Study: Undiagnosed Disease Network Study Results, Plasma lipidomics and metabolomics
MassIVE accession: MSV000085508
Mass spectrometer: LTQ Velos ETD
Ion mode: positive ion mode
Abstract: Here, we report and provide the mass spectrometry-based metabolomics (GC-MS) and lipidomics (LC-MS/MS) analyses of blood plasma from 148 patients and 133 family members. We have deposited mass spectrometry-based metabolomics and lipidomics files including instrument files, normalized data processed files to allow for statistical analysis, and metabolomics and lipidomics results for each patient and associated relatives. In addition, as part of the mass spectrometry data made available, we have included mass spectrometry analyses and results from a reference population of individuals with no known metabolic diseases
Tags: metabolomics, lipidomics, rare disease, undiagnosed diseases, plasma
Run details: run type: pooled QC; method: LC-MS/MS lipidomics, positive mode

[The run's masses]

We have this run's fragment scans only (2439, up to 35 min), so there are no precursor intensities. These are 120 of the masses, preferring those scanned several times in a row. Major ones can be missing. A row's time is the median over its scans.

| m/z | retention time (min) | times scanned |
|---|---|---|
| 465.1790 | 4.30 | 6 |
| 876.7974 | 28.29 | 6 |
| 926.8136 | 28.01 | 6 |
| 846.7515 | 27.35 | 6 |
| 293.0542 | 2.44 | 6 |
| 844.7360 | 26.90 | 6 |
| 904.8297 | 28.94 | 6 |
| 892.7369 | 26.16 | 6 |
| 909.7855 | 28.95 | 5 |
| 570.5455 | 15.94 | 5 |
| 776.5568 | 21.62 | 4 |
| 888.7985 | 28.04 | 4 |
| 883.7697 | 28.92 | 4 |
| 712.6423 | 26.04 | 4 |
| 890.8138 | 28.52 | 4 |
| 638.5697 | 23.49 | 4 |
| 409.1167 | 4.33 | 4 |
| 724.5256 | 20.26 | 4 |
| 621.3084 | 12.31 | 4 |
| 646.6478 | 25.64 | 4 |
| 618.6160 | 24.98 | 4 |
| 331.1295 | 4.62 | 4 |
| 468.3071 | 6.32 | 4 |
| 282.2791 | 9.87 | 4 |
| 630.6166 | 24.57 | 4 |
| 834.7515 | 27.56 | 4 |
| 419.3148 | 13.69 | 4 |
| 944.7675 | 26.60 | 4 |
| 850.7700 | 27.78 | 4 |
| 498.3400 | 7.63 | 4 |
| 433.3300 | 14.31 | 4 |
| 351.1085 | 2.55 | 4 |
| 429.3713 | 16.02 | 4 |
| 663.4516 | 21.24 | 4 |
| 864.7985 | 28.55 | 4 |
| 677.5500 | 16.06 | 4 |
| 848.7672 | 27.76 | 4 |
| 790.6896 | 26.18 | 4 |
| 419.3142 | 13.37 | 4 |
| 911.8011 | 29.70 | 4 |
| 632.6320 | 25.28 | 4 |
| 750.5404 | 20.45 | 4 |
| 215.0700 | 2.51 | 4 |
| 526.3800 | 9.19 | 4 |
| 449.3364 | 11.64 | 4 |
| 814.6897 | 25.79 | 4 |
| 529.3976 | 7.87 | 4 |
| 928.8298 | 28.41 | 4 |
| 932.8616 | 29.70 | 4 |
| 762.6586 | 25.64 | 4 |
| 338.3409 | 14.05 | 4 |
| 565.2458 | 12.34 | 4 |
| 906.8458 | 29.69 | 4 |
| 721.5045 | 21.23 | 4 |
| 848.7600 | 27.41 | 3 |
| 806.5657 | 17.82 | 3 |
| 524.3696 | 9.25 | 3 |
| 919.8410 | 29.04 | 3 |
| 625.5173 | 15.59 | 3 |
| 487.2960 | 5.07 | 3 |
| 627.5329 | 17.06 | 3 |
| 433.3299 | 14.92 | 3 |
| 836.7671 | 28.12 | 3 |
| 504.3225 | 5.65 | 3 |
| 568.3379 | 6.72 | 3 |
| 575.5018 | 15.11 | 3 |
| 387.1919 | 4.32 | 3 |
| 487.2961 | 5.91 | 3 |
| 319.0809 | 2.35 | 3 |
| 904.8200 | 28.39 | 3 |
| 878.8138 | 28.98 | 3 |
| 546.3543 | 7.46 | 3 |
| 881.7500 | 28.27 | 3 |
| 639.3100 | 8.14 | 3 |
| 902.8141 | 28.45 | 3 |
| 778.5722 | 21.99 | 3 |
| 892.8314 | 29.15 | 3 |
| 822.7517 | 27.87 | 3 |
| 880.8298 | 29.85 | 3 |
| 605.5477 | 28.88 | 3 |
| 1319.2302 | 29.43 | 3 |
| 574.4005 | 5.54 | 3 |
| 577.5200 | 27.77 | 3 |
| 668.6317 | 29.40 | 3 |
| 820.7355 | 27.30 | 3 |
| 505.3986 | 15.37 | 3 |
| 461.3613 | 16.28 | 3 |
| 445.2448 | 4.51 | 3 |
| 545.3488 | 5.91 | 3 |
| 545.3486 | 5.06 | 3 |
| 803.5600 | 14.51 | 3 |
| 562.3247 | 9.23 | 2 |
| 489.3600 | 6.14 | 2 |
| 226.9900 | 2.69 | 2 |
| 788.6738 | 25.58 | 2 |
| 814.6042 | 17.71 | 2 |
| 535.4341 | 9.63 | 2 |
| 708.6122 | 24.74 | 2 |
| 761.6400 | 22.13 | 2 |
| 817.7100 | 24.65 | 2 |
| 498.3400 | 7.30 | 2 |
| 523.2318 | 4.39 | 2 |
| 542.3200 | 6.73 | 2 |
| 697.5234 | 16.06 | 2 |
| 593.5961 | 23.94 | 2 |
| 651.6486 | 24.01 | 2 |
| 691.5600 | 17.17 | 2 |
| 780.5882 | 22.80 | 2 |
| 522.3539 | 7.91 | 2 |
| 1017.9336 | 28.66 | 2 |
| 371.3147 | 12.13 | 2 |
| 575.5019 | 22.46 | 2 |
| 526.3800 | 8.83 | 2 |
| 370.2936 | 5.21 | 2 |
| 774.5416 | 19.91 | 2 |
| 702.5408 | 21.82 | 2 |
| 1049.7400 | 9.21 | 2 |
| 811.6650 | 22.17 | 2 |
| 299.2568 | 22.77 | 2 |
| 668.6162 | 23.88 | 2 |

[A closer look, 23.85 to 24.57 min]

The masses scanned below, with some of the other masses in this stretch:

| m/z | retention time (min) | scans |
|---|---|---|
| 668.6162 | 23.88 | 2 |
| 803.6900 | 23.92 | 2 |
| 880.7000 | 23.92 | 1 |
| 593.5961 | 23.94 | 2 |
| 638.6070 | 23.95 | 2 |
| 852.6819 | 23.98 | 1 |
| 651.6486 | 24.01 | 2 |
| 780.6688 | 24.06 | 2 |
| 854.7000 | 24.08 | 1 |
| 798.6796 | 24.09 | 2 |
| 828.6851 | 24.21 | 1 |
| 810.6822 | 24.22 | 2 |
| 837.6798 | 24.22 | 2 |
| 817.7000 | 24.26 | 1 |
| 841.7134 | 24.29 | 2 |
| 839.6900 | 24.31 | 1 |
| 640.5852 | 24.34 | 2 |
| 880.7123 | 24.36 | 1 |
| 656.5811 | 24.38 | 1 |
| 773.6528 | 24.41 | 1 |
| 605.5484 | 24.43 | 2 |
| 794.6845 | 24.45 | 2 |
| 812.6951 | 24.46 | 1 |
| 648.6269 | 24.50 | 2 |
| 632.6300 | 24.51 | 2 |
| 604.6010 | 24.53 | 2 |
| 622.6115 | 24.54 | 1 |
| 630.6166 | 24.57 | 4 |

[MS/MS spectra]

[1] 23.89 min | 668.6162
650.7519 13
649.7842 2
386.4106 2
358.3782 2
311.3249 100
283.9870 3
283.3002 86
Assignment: Best ion formula, uncertain: C41H82NO5+.

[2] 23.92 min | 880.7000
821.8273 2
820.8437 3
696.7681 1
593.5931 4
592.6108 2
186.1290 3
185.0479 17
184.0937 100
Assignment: Best ion formula, uncertain: C55H94NO7+. Much of the strong signal is not assigned to this ion.

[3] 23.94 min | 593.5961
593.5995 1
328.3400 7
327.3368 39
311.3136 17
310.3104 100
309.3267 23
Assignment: Likely CCCCCCCCCCCCCCCCCC(=O)NCCNC(=O)CCCCCCCCCCCCCCCCC or a close isomer (C38H76N2O2, [M+H]+). Confidence 0.75.
Peaks: 593.5995 C38H77N2O2+ precursor | 327.3368 C20H43N2O+ | 310.3104 C20H40NO+ | 309.3267 C20H41N2+

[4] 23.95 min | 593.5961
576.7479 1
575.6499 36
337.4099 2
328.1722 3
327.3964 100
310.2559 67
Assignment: Best ion formula, uncertain: C38H77N2O2+. This scan alone may not settle the call.

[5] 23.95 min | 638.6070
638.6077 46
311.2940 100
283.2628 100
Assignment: Best ion formula, uncertain: C40H80NO4+. Confidence 0.85.
Peaks: 638.6077 C40H80NO4+ precursor | 311.2940 C20H39O2+ | 283.2628 C18H35O2+

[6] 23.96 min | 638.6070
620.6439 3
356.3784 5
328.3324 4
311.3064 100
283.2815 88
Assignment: The ion is C40H80NO4+. This scan alone may not settle the call. Much of the strong signal is not assigned to this ion.

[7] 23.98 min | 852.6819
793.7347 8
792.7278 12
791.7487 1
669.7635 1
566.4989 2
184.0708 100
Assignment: Best ion formula, uncertain: C50H95NO7P+.

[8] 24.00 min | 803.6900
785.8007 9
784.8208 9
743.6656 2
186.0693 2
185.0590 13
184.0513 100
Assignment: Tentatively the lipid SM 41:1;O2 (C46H93N2O6P, [M+H]+). What was isolated is the M+2 isotope of that ion. Confidence 0.57.

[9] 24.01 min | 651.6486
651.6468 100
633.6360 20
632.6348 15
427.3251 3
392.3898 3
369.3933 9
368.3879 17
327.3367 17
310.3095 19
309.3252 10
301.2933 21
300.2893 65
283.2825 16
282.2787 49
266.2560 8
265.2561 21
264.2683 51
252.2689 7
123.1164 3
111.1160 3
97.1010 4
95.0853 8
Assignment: Likely inorganic or metal-containing ion. This scan alone may not settle the call. Confidence 0.78.

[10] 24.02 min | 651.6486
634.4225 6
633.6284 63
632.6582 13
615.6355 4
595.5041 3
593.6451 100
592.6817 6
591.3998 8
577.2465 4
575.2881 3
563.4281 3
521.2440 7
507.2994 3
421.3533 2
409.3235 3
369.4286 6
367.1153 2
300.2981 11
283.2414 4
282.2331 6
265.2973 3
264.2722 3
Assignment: Likely inorganic or metal-containing ion. This scan alone may not settle the call. Confidence 0.78.

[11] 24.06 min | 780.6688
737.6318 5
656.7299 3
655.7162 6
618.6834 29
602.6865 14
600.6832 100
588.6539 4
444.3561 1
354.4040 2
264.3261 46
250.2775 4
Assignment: The ion is C47H90NO7+. This scan alone may not settle the call.

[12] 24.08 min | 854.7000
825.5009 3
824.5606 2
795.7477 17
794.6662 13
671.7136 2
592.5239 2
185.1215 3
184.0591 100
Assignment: Best ion formula, uncertain: C50H97NO7P+. This scan alone may not settle the call. Confidence 0.69.
Peaks: 184.0591 C8H10NO4+

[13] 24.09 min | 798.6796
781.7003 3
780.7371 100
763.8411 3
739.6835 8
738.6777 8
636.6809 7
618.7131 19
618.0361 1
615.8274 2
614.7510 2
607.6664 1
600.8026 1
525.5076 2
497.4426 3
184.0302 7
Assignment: Best ion formula, uncertain: C47H92NO8+. This scan alone may not settle the call. Much of the strong signal is not assigned to this ion.

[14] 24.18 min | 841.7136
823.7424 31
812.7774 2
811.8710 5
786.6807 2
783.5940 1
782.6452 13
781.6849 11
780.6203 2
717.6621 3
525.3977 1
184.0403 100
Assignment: Best ion formula, uncertain: C49H98N2O6P+. This scan alone may not settle the call.

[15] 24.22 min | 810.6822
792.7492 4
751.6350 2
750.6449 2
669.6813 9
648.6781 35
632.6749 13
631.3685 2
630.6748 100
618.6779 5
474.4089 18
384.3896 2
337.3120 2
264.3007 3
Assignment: Best ion formula, uncertain: C48H92NO8+. This scan alone may not settle the call.

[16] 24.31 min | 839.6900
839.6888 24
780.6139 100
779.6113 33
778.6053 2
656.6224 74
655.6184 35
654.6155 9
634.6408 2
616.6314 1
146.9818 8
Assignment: Best ion formula, uncertain: C47H95N2NaO6P+. What was isolated is the M+2 isotope of that ion. Confidence 0.60.

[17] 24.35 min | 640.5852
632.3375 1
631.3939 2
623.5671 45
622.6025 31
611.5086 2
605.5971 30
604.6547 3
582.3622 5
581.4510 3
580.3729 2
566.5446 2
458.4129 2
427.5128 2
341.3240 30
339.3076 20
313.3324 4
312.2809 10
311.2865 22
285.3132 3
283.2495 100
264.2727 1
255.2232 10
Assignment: Best ion formula, uncertain: C39H78NO5+.

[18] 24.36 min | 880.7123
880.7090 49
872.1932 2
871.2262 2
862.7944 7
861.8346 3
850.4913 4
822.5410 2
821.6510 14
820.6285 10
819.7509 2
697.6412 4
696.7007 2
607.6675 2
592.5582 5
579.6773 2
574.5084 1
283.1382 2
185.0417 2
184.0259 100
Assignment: Best ion formula, uncertain: C52H99NO7P+. This scan alone may not settle the call. Much of the strong signal is not assigned to this ion.

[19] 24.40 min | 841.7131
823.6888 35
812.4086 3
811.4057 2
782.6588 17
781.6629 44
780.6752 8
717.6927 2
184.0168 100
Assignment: Best ion formula, uncertain: C49H98N2O6P+. This scan alone may not settle the call.

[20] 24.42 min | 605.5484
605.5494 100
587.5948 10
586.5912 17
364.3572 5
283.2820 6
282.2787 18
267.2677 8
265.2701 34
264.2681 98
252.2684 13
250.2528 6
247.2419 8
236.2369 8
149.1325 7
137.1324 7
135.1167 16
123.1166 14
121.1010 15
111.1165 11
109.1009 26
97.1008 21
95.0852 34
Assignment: Best ion formula, uncertain: C39H73O4+. This scan alone may not settle the call.

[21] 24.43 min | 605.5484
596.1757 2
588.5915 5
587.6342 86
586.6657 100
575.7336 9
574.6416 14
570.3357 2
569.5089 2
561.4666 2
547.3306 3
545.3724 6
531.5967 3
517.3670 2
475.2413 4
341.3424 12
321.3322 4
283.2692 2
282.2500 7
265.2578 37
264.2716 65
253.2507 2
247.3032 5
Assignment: The ion is C39H73O4+. This scan alone may not settle the call.

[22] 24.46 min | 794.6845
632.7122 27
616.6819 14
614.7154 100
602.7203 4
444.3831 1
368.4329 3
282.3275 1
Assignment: The ion is C48H92NO7+. This scan alone may not settle the call. Much of the strong signal is not assigned to this ion.

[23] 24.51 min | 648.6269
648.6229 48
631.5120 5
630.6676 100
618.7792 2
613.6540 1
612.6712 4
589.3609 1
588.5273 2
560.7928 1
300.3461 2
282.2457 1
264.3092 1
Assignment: The ion is C42H82NO3+. This scan alone may not settle the call. Much of the strong signal is not assigned to this ion.

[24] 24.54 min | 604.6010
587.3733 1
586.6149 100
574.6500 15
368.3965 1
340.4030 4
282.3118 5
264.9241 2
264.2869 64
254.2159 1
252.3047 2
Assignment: Best ion formula, uncertain: C40H78NO2+. This scan alone may not settle the call. Much of the strong signal is not assigned to this ion.

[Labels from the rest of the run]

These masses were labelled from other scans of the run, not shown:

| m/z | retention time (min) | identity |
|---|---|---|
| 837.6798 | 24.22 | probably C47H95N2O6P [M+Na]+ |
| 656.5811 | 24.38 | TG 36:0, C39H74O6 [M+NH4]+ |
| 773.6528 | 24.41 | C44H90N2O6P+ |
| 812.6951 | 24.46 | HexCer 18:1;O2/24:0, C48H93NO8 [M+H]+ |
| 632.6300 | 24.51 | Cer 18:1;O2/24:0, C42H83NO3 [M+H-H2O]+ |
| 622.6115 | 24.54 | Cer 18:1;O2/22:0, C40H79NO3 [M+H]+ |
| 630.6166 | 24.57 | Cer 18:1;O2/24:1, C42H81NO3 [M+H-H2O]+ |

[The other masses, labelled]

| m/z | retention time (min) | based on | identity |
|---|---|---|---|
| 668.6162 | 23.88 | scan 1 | tentatively C41H82NO5+ |
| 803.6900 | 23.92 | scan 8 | perhaps an isotope peak of C46H94N2O6P+ |
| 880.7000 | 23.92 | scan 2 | tentatively C55H94NO7+ (the spectrum may be mixed) |
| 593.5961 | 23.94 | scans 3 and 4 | likely CCCCCCCCCCCCCCCCCC(=O)NCCNC(=O)CCCCCCCCCCCCCCCCC or an isomer, C38H76N2O2 [M+H]+, usually a lab contaminant |
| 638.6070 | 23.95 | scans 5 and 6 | tentatively C40H80NO4+ |
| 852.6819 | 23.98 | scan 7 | tentatively C50H95NO7P+ |
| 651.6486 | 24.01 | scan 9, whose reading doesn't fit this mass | unknown |
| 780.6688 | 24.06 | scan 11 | probably C47H90NO7+ |
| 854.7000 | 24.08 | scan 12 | tentatively C50H97NO7P+ |
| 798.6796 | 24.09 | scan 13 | tentatively C47H92NO8+ (the spectrum may be mixed) |
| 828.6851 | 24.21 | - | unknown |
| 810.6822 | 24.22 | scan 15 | tentatively C48H92NO8+ |
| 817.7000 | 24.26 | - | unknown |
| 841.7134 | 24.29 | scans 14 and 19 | tentatively C49H98N2O6P+ |
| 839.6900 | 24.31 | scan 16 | perhaps an isotope peak of C47H95N2NaO6P+ |
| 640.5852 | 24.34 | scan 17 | tentatively C39H78NO5+ |
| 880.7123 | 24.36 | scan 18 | tentatively C52H99NO7P+ (the spectrum may be mixed) |
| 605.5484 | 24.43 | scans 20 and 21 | tentatively C39H73O4+ |
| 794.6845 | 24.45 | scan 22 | probably C48H92NO7+ (the spectrum may be mixed) |
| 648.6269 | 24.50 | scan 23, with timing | probably [M+H]+ of the molecule that gives 630.6166 (Cer 18:1;O2/24:1) |
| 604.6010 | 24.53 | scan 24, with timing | probably [M+H-H2O]+ of the molecule that gives 622.6115 (Cer 18:1;O2/22:0) |

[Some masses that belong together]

- At 24.54 min, 2 masses probably come from one molecule, Cer 18:1;O2/22:0 (C40H79NO3): 622.6115 [M+H]+ and 604.6010 [M+H-H2O]+.
- At 24.57 min, 2 masses probably come from one molecule, Cer 18:1;O2/24:1 (C42H81NO3): 630.6166 [M+H-H2O]+ and 648.6269 [M+H]+.